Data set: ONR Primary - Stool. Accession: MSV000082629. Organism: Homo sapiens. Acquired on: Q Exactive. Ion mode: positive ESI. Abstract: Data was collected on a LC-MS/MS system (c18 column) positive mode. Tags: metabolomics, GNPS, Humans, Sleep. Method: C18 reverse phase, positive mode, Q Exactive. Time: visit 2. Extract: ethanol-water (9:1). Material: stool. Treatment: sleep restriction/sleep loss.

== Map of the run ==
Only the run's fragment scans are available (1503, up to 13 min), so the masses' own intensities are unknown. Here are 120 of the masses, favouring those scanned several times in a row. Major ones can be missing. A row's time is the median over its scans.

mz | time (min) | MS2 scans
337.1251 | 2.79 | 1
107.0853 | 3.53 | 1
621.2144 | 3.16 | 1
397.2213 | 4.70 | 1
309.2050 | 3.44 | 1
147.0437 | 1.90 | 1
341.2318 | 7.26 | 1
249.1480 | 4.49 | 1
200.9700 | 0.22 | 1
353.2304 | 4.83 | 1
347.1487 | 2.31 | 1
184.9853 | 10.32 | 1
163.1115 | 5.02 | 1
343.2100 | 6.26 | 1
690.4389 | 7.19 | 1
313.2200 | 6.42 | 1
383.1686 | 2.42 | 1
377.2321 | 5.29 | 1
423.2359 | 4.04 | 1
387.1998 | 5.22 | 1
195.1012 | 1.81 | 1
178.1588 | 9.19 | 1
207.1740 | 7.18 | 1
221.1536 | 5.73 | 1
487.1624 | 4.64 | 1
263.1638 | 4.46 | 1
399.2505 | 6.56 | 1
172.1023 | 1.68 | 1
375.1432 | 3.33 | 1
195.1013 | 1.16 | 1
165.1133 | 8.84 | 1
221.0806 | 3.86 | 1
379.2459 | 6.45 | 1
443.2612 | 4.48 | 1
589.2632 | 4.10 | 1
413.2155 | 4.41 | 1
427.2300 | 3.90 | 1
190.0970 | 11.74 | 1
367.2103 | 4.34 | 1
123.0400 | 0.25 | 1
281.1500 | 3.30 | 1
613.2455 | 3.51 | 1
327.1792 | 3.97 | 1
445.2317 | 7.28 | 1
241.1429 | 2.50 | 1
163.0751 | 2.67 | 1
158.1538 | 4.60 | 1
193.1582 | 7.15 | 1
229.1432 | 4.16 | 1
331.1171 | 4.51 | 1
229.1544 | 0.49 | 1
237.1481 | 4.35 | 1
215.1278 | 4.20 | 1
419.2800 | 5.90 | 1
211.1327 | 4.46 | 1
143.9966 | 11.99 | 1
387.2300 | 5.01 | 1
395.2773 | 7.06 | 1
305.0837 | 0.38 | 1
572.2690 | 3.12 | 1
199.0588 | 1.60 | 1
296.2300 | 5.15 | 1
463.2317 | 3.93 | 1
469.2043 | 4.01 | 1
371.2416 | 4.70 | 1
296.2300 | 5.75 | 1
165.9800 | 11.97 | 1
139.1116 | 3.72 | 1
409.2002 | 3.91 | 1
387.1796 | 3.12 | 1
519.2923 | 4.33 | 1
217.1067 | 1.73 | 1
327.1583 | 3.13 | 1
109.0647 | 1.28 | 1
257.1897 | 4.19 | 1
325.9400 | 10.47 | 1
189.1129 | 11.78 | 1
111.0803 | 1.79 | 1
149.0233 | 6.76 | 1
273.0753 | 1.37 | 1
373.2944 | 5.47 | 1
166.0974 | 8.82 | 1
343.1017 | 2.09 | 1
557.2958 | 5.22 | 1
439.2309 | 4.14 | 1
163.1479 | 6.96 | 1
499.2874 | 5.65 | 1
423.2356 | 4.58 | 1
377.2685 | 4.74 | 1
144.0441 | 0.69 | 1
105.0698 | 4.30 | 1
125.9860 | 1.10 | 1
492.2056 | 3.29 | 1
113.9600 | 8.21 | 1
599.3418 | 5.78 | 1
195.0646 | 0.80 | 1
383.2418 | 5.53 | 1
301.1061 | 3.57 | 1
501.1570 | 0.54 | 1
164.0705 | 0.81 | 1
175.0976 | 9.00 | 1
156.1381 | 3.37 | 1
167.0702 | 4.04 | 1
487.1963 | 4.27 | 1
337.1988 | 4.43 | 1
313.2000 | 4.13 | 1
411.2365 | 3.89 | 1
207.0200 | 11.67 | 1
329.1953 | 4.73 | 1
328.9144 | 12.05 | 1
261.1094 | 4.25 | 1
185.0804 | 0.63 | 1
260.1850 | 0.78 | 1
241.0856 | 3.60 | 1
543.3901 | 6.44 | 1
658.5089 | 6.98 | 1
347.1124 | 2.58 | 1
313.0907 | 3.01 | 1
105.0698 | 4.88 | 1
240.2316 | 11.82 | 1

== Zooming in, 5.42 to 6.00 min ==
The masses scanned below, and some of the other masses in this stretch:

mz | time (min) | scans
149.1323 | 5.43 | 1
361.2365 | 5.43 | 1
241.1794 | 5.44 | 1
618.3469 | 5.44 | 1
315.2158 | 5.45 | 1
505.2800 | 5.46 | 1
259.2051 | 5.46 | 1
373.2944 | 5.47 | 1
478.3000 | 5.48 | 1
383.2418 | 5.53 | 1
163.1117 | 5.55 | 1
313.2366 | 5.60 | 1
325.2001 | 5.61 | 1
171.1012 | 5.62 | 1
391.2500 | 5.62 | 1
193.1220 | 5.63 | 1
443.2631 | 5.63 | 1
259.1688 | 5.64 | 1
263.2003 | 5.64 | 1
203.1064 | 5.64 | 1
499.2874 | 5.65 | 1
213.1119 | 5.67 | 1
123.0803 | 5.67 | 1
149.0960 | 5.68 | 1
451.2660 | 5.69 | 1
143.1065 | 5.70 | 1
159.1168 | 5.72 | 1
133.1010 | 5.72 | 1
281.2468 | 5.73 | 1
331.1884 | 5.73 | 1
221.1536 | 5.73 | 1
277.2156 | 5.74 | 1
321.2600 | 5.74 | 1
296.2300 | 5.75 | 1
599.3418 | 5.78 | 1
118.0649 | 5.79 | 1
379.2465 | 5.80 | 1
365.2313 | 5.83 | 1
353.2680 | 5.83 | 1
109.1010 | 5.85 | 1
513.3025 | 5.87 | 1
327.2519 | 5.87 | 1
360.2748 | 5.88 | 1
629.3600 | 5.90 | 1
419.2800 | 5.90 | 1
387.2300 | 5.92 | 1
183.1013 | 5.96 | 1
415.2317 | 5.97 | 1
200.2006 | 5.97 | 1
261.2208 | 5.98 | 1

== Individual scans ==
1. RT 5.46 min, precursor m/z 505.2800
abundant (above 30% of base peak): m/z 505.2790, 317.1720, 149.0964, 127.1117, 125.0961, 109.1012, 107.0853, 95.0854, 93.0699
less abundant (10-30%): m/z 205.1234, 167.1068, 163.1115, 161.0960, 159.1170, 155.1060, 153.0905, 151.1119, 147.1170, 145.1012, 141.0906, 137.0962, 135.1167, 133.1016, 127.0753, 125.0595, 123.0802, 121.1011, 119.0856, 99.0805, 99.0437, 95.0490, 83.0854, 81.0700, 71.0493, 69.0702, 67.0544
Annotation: Small ions: 167.1068 C10H15O2+, 163.1115 C11H15O+, 159.1170 C12H15+, 151.1119 C10H15O+, 149.0964 C10H13O+, 147.1170 C11H15+, 145.1012 C11H13+, 141.0906 C8H13O2+, 137.0962 C9H13O+, 135.1167 C10H15+, 133.1016 C10H13+, 127.1117 C8H15O+, 127.0753 C7H11O2+, 125.0961 C8H13O+, 125.0595 C7H9O2+, 123.0802 C8H11O+, 121.1011 C9H13+, 119.0856 C9H11+, 109.1012 C8H13+, 107.0853 C8H11+, 99.0805 C6H11O+, 99.0437 C5H7O2+, 95.0854 C7H11+, 95.0490 C6H7O+, 93.0699 C7H9+, 83.0854 C6H11+, 81.0700 C6H9+, 71.0493 C4H7O+, 69.0702 C5H9+, 67.0544 C5H7+.

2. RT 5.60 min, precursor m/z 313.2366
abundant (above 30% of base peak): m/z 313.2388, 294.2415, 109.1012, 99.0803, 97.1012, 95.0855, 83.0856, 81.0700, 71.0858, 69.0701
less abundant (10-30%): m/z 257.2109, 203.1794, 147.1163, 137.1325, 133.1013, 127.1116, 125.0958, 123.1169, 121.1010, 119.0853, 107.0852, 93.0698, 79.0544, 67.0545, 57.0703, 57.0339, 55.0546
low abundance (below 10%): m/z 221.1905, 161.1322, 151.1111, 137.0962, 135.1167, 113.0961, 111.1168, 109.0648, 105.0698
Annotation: Composition C18H33O4+; not identified further. Confidence 1.00.
Fragment ions: 55.0546: C4H7+; 57.0339: C3H5O+; 57.0703: C4H9+; 67.0545: C5H7+; 69.0701: C5H9+; 71.0858: C5H11+; 79.0544: C6H7+; 81.0700: C6H9+; 83.0856: C6H11+; 93.0698: C7H9+; 95.0855: C7H11+; 97.1012: C7H13+; 99.0803: C6H11O+; 105.0698: C8H9+; 107.0852: C8H11+; 109.0648: C7H9O+; 109.1012: C8H13+; 111.1168: C8H15+; 113.0961: C7H13O+; 119.0853: C9H11+; 121.1010: C9H13+; 123.1169: C9H15+; 125.0958: C8H13O+; 127.1116: C8H15O+; 133.1013: C10H13+; 135.1167: C10H15+; 137.0962: C9H13O+; 137.1325: C10H17+; 147.1163: C11H15+; 151.1111: C10H15O+; 161.1322: C12H17+; 203.1794: C15H23+; 221.1905: C15H25O+ loss of C3H8O3; 257.2109: C15H29O3+ loss of C3H4O; 313.2388: C18H33O4+ precursor

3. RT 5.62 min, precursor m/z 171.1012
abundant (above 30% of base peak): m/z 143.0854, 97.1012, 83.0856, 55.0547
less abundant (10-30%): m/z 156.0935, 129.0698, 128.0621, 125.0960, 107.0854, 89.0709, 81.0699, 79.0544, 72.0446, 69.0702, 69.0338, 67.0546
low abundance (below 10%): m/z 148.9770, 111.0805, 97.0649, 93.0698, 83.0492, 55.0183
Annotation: Composition C9H15O3+; not identified further. Confidence 1.00. Class: Lactones.
Fragment ions: 55.0183: C3H3O+; 55.0547: C4H7+; 67.0546: C5H7+; 69.0338: C4H5O+; 69.0702: C5H9+; 79.0544: C6H7+ loss of C3H8O3; 81.0699: C6H9+ loss of C3H6O3; 83.0492: C5H7O+ loss of C4H8O2; 83.0856: C6H11+ loss of C3H4O3; 93.0698: C7H9+ loss of C2H6O3; 97.0649: C6H9O+ loss of C3H6O2; 97.1012: C7H13+ loss of C2H2O3; 107.0854: C8H11+ loss of CH2O2 + H2O; 111.0805: C7H11O+ loss of C2H4O2; 125.0960: C8H13O+ loss of CH2O2

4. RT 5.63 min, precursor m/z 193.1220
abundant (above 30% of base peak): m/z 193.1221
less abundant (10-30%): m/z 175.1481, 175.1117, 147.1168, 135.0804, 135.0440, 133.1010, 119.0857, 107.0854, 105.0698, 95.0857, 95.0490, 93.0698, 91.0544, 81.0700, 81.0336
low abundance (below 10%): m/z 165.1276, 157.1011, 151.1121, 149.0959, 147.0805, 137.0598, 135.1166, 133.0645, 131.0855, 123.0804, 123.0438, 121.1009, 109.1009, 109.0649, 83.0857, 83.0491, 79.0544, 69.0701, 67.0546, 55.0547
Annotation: Composition C12H17O2+; not identified further. Confidence 1.00.
Fragment ions: 55.0547: C4H7+; 67.0546: C5H7+; 69.0701: C5H9+; 79.0544: C6H7+; 81.0336: C5H5O+; 81.0700: C6H9+; 83.0491: C5H7O+; 83.0857: C6H11+; 91.0544: C7H7+; 93.0698: C7H9+; 95.0490: C6H7O+ loss of C6H10O; 95.0857: C7H11+ loss of C5H6O2; 105.0698: C8H9+ loss of C4H8O2; 107.0854: C8H11+ loss of C4H6O2; 109.0649: C7H9O+ loss of C5H8O; 109.1009: C8H13+ loss of C4H4O2; 119.0857: C9H11+ loss of C3H6O2; 121.1009: C9H13+ loss of C3H4O2; 123.0438: C7H7O2+ loss of C5H10; 123.0804: C8H11O+ loss of C4H6O; 131.0855: C10H11+ loss of C2H6O2; 133.0645: C9H9O+ loss of C3H8O; 133.1010: C10H13+ loss of C2H4O2; 135.0440: C8H7O2+ loss of C4H10; 135.0804: C9H11O+ loss of C3H6O; 135.1166: C10H15+ loss of C2H2O2; 137.0598: C8H9O2+ loss of C4H8; 147.0805: C10H11O+ loss of C2H6O; 147.1168: C11H15+ loss of CH2O2; 149.0959: C10H13O+ loss of C2H4O; 151.1121: C10H15O+ loss of C2H2O; 157.1011: C12H13+ loss of 2 H2O; 165.1276: C11H17O+ loss of CO; 175.1117: C12H15O+ loss of H2O; 193.1221: C12H17O2+ precursor

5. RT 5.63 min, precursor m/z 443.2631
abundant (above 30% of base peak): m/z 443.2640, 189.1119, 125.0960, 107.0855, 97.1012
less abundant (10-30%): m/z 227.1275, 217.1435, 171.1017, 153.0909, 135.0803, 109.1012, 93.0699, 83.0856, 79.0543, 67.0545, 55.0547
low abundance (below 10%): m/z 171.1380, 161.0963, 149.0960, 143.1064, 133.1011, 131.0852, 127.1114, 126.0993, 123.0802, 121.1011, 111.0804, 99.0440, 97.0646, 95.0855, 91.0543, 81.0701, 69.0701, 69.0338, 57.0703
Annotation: Ion formula probably C23H39O8+. Confidence 0.78.
Fragment ions: 55.0547: C4H7+; 57.0703: C4H9+; 67.0545: C5H7+; 69.0338: C4H5O+; 69.0701: C5H9+; 79.0543: C6H7+; 81.0701: C6H9+; 83.0856: C6H11+; 93.0699: C7H9+; 95.0855: C7H11+; 97.1012: C7H13+; 107.0855: C8H11+; 109.1012: C8H13+; 111.0804: C7H11O+; 121.1011: C9H13+; 125.0960: C8H13O+; 127.1114: C8H15O+; 133.1011: C10H13+; 135.0803: C9H11O+; 143.1064: C8H15O2+; 149.0960: C10H13O+; 153.0909: C9H13O2+; 171.1017: C9H15O3+; 189.1119: C9H17O4+; 217.1435: C11H21O4+; 227.1275: C12H19O4+; 443.2640: C23H39O8+ precursor

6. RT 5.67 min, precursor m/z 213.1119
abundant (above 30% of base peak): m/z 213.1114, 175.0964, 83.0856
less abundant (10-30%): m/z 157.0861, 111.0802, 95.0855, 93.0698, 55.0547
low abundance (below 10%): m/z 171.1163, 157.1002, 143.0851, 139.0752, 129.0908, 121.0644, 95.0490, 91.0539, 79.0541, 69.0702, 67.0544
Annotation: Composition C11H17O4+; not identified further. Confidence 0.99.
Fragment ions: 55.0547: C4H7+; 67.0544: C5H7+; 69.0702: C5H9+; 79.0541: C6H7+; 83.0856: C6H11+; 93.0698: C7H9+; 95.0855: C7H11+; 111.0802: C7H11O+; 121.0644: C8H9O+ loss of C3H8O3; 129.0908: C7H13O2+ loss of C4H4O2; 139.0752: C8H11O2+ loss of C3H6O2; 157.0861: C8H13O3+ loss of C3H4O; 175.0964: C8H15O4+ loss of C3H2; 213.1114: C11H17O4+ precursor

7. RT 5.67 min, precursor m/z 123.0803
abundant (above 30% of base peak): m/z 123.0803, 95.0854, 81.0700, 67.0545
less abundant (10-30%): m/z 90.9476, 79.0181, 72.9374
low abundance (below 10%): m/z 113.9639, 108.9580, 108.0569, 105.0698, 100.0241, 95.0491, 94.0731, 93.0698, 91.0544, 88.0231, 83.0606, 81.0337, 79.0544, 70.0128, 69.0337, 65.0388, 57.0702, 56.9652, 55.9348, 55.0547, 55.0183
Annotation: Composition C8H11O+; not identified further. Confidence 1.00.
Fragment ions: 55.0547: C4H7+ loss of C4H4O; 67.0545: C5H7+ loss of C3H4O; 69.0337: C4H5O+ loss of C4H6; 79.0181: C5H3O+ loss of C3H8; 79.0544: C6H7+ loss of C2H4O; 81.0337: C5H5O+ loss of C3H6; 81.0700: C6H9+ loss of C2H2O; 91.0544: C7H7+ loss of CH4O; 93.0698: C7H9+ loss of CH2O; 95.0491: C6H7O+ loss of C2H4; 95.0854: C7H11+ loss of CO; 105.0698: C8H9+ loss of H2O; 123.0803: C8H11O+ precursor

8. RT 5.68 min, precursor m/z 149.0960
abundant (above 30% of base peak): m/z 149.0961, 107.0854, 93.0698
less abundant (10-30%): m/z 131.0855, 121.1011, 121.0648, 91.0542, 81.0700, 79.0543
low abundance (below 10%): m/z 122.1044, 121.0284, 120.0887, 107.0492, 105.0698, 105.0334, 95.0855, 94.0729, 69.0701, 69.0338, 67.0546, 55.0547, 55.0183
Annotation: Composition C10H13O+; not identified further. Confidence 1.00.
Fragment ions: 55.0183: C3H3O+ loss of C7H10; 55.0547: C4H7+ loss of C6H6O; 67.0546: C5H7+ loss of C5H6O; 69.0338: C4H5O+ loss of C6H8; 69.0701: C5H9+ loss of C5H4O; 79.0543: C6H7+ loss of C4H6O; 81.0700: C6H9+ loss of C4H4O; 91.0542: C7H7+ loss of C3H6O; 93.0698: C7H9+ loss of C3H4O; 105.0334: C7H5O+ loss of C3H8; 105.0698: C8H9+ loss of C2H4O; 107.0492: C7H7O+ loss of C3H6; 107.0854: C8H11+ loss of C2H2O; 121.0648: C8H9O+ loss of C2H4; 121.1011: C9H13+ loss of CO; 131.0855: C10H11+ loss of H2O; 149.0961: C10H13O+ precursor

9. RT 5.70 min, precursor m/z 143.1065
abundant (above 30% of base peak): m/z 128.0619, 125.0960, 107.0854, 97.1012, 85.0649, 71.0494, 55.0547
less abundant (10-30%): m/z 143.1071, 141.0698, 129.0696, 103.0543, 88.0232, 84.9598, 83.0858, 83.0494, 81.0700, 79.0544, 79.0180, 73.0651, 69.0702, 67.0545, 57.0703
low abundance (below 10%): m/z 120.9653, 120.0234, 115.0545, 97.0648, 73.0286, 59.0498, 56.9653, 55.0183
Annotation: Composition C8H15O2+; not identified further. Confidence 1.00.
Fragment ions: 55.0183: C3H3O+ loss of C5H12O; 55.0547: C4H7+ loss of C4H8O2; 57.0703: C4H9+ loss of C4H6O2; 59.0498: C3H7O+ loss of C5H8O; 67.0545: C5H7+ loss of C3H8O2; 69.0702: C5H9+ loss of C3H6O2; 71.0494: C4H7O+ loss of C4H8O; 73.0286: C3H5O2+ loss of C5H10; 73.0651: C4H9O+ loss of C4H6O; 79.0544: C6H7+; 81.0700: C6H9+ loss of C2H6O2; 83.0494: C5H7O+ loss of C3H8O; 83.0858: C6H11+ loss of C2H4O2; 85.0649: C5H9O+ loss of C3H6O; 97.0648: C6H9O+ loss of C2H6O; 97.1012: C7H13+ loss of CH2O2; 107.0854: C8H11+ loss of 2 H2O; 125.0960: C8H13O+ loss of H2O; 143.1071: C8H15O2+ precursor

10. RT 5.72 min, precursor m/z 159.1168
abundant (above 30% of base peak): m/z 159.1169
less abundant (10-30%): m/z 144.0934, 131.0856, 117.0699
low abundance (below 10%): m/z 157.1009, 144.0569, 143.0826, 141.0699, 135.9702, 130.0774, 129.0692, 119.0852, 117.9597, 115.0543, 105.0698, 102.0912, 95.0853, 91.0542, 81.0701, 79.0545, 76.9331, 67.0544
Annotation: Composition C12H15+; not identified further. Confidence 1.00.
Fragment ions: 67.0544: C5H7+ loss of C7H8; 91.0542: C7H7+ loss of C5H8; 95.0853: C7H11+ loss of C5H4; 105.0698: C8H9+ loss of C4H6; 117.0699: C9H9+ loss of C3H6; 119.0852: C9H11+ loss of C3H4; 129.0692: C10H9+ loss of C2H6; 131.0856: C10H11+ loss of C2H4; 144.0934: C11H12+•; 159.1169: C12H15+ precursor

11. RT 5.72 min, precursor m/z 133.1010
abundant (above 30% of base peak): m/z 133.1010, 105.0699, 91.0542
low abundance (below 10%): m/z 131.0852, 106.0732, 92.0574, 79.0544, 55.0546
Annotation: Composition C10H13+; not identified further. Confidence 1.00.
Fragment ions: 79.0544: C6H7+ loss of C4H6; 91.0542: C7H7+ loss of C3H6; 105.0699: C8H9+ loss of C2H4; 133.1010: C10H13+ precursor

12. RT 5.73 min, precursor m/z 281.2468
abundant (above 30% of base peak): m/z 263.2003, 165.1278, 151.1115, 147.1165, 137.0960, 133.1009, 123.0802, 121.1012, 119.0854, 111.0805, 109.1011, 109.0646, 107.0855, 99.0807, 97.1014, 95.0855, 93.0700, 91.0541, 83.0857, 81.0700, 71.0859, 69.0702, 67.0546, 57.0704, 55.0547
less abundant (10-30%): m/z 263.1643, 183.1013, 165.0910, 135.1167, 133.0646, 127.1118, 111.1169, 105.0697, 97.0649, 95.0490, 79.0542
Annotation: Composition C18H33O2+; not identified further. Confidence 0.99.
Fragment ions: 55.0547: C4H7+; 57.0704: C4H9+; 67.0546: C5H7+; 69.0702: C5H9+; 71.0859: C5H11+; 79.0542: C6H7+; 81.0700: C6H9+; 83.0857: C6H11+; 91.0541: C7H7+; 93.0700: C7H9+; 95.0490: C6H7O+; 95.0855: C7H11+; 97.0649: C6H9O+; 97.1014: C7H13+; 99.0807: C6H11O+; 105.0697: C8H9+; 107.0855: C8H11+; 109.0646: C7H9O+; 109.1011: C8H13+; 111.0805: C7H11O+; 111.1169: C8H15+; 119.0854: C9H11+; 121.1012: C9H13+; 123.0802: C8H11O+; 127.1118: C8H15O+; 133.1009: C10H13+; 135.1167: C10H15+; 137.0960: C9H13O+; 147.1165: C11H15+; 151.1115: C10H15O+; 165.1278: C11H17O+

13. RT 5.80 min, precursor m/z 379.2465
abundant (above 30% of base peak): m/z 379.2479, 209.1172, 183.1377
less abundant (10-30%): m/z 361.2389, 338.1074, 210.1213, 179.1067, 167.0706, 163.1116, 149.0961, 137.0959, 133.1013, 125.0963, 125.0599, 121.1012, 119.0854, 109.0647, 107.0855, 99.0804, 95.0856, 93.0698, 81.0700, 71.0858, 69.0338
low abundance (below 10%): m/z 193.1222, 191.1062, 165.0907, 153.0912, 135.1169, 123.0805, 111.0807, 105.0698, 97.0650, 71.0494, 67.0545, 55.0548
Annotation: Ion formula probably C22H35O5+. Another ion of the same compound would help confirm this. Confidence 0.82.
Fragment ions: 55.0548: C4H7+; 67.0545: C5H7+; 69.0338: C4H5O+; 71.0494: C4H7O+; 71.0858: C5H11+; 81.0700: C6H9+; 93.0698: C7H9+; 95.0856: C7H11+; 97.0650: C6H9O+; 99.0804: C6H11O+; 105.0698: C8H9+; 107.0855: C8H11+; 109.0647: C7H9O+; 111.0807: C7H11O+; 119.0854: C9H11+; 121.1012: C9H13+; 123.0805: C8H11O+; 125.0599: C7H9O2+; 125.0963: C8H13O+; 133.1013: C10H13+; 135.1169: C10H15+; 137.0959: C9H13O+; 149.0961: C10H13O+; 153.0912: C9H13O2+; 163.1116: C11H15O+; 165.0907: C10H13O2+; 167.0706: C9H11O3+; 179.1067: C11H15O2+; 183.1377: C11H19O2+; 191.1062: C12H15O2+; 193.1222: C12H17O2+; 209.1172: C12H17O3+; 379.2479: C22H35O5+ precursor

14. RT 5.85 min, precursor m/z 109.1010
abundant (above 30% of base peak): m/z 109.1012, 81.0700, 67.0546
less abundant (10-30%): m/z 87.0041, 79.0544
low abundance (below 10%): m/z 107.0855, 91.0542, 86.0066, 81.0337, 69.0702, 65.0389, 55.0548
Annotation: Composition C8H13+; not identified further. May be an in-source fragment. Confidence 1.00.
Fragment ions: 55.0548: C4H7+ loss of C4H6; 67.0546: C5H7+ loss of C3H6; 69.0702: C5H9+ loss of C3H4; 79.0544: C6H7+ loss of C2H6; 81.0700: C6H9+ loss of C2H4; 109.1012: C8H13+ precursor

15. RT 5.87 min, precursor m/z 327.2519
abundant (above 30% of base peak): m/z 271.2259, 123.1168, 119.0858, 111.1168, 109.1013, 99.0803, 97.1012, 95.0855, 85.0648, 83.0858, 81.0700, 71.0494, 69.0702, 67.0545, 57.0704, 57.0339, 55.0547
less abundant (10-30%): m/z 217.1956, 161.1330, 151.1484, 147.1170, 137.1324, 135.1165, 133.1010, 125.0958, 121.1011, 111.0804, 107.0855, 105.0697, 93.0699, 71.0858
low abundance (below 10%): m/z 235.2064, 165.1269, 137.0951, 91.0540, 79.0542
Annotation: [M+H]+ of C19H34O4. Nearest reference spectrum Avocadyne Acetate, C#CCCCCCCCCCCCC(O)CC(O)COC(C)=O; the fit is partial, so an isomer is as likely. The spectrum does not separate it from Neodihydroprotolichesterinic acid. (Lipids and lipid-like molecules / Fatty Acyls).
Fragment ions: 55.0547: C4H7+; 57.0704: C4H9+; 67.0545: C5H7+; 69.0702: C5H9+; 71.0494: C4H7O+; 79.0542: C6H7+; 81.0700: C6H9+; 83.0858: C6H11+; 85.0648: C5H9O+; 91.0540: C7H7+; 93.0699: C7H9+; 95.0855: C7H11+; 97.1012: C7H13+; 105.0697: C8H9+; 107.0855: C8H11+; 109.1013: C8H13+; 111.0804: C7H11O+; 119.0858: C9H11+; 121.1011: C9H13+; 123.1168: C9H15+; 133.1010: C10H13+; 135.1165: C10H15+; 147.1170: C11H15+; 161.1330: C12H17+

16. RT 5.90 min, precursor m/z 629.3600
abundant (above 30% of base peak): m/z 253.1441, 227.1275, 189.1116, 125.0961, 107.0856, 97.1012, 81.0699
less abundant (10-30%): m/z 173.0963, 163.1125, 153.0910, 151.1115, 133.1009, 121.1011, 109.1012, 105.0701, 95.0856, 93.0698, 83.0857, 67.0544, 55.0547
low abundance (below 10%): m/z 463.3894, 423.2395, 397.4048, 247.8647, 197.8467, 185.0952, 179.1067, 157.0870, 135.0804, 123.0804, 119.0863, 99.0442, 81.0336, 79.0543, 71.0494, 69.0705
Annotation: Small ions: 151.1115 C10H15O+, 135.0804 C9H11O+, 133.1009 C10H13+, 125.0961 C8H13O+, 123.0804 C8H11O+, 121.1011 C9H13+, 109.1012 C8H13+, 107.0856 C8H11+, 105.0701 C8H9+, 99.0442 C5H7O2+, 97.1012 C7H13+, 95.0856 C7H11+, 93.0698 C7H9+, 83.0857 C6H11+, 81.0699 C6H9+, 81.0336 C5H5O+, 79.0543 C6H7+, 71.0494 C4H7O+, 67.0544 C5H7+, 55.0547 C4H7+.

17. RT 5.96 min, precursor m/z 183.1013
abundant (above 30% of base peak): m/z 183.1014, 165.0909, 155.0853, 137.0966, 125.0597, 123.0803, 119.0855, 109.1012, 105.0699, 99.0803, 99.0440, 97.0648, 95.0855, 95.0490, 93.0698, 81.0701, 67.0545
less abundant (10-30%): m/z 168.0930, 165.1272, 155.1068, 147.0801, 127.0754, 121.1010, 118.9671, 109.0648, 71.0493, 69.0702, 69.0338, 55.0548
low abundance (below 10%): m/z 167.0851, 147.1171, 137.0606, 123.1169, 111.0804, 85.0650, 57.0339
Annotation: Composition C10H15O3+; not identified further. Confidence 1.00.
Fragment ions: 55.0548: C4H7+; 57.0339: C3H5O+; 67.0545: C5H7+; 69.0338: C4H5O+; 69.0702: C5H9+; 71.0493: C4H7O+; 81.0701: C6H9+; 85.0650: C5H9O+ loss of C5H6O2; 93.0698: C7H9+ loss of C3H6O3; 95.0490: C6H7O+ loss of C4H8O2; 95.0855: C7H11+ loss of C3H4O3; 97.0648: C6H9O+ loss of C4H6O2; 99.0440: C5H7O2+ loss of C5H8O; 99.0803: C6H11O+ loss of C4H4O2; 105.0699: C8H9+ loss of C2H6O3; 109.0648: C7H9O+ loss of C3H6O2; 109.1012: C8H13+ loss of C2H2O3; 111.0804: C7H11O+ loss of C3H4O2; 119.0855: C9H11+ loss of CH2O2 + H2O; 121.1010: C9H13+ loss of CH2O3; 123.0803: C8H11O+ loss of C2H4O2; 125.0597: C7H9O2+ loss of C3H6O; 127.0754: C7H11O2+ loss of C3H4O; 137.0606: C8H9O2+ loss of C2H6O; 137.0966: C9H13O+ loss of CH2O2; 147.0801: C10H11O+ loss of 2 H2O; 155.1068: C9H15O2+ loss of CO; 165.0909: C10H13O2+ loss of H2O; 183.1014: C10H15O3+ precursor

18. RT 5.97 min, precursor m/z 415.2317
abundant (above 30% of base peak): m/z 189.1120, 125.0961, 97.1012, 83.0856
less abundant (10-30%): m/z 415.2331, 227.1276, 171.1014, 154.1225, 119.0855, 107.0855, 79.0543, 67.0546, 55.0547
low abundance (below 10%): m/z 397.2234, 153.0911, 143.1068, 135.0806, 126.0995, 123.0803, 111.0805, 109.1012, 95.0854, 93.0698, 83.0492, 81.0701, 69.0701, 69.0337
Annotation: Composition C21H35O8+; not identified further. Confidence 0.94.
Fragment ions: 55.0547: C4H7+; 67.0546: C5H7+; 69.0337: C4H5O+; 69.0701: C5H9+; 79.0543: C6H7+; 81.0701: C6H9+; 83.0492: C5H7O+; 83.0856: C6H11+; 93.0698: C7H9+; 95.0854: C7H11+; 97.1012: C7H13+; 107.0855: C8H11+; 109.1012: C8H13+; 111.0805: C7H11O+; 119.0855: C9H11+; 125.0961: C8H13O+; 135.0806: C9H11O+; 143.1068: C8H15O2+; 153.0911: C9H13O2+; 171.1014: C9H15O3+; 189.1120: C9H17O4+; 227.1276: C12H19O4+; 415.2331: C21H35O8+ precursor

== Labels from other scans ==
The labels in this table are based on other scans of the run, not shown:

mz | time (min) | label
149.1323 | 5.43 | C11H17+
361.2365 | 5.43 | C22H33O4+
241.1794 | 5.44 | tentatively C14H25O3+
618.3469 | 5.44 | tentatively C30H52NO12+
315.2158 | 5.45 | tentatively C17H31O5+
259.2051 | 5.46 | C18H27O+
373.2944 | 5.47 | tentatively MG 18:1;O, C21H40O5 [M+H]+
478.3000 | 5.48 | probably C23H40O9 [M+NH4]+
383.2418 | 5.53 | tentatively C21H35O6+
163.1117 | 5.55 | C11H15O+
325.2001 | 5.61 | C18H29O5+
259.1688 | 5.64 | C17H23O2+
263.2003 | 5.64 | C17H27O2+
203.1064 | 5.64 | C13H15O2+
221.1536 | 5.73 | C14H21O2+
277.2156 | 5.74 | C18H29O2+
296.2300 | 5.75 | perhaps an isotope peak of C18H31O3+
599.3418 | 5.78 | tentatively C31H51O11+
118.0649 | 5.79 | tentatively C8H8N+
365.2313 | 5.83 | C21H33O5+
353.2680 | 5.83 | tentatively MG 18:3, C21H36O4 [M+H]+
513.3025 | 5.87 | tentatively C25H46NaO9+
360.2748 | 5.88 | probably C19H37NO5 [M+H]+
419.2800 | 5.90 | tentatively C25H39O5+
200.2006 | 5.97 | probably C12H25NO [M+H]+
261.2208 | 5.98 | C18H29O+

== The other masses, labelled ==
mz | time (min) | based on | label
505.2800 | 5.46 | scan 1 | unlabelled
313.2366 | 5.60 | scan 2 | C18H33O4+
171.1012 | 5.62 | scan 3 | C9H15O3+
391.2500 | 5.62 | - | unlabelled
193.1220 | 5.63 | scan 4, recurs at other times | C12H17O2+ (perhaps background, or a peak's tail)
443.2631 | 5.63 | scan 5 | tentatively C23H39O8+
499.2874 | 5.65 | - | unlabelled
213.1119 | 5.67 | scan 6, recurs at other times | C11H17O4+ (perhaps background, or a peak's tail)
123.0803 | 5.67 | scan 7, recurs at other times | C8H11O+ (perhaps background, or a peak's tail)
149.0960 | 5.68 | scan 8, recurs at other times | C10H13O+ (perhaps background, or a peak's tail)
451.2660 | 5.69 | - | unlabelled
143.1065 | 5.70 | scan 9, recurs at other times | C8H15O2+ (perhaps background, or a peak's tail)
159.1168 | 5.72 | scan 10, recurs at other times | C12H15+ (perhaps background, or a peak's tail)
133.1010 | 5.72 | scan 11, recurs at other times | C10H13+ (perhaps background, or a peak's tail)
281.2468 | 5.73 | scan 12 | C18H33O2+
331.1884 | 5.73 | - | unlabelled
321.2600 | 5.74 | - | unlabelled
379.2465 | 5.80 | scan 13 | tentatively C22H35O5+
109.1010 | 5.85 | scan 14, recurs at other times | C8H13+ (perhaps background, or a peak's tail)
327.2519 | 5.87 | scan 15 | tentatively Avocadyne Acetate or an isomer, C19H34O4 [M+H]+
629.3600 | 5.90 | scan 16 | unlabelled
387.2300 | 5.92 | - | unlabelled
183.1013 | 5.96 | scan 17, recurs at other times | C10H15O3+ (perhaps background, or a peak's tail)
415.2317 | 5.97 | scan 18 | C21H35O8+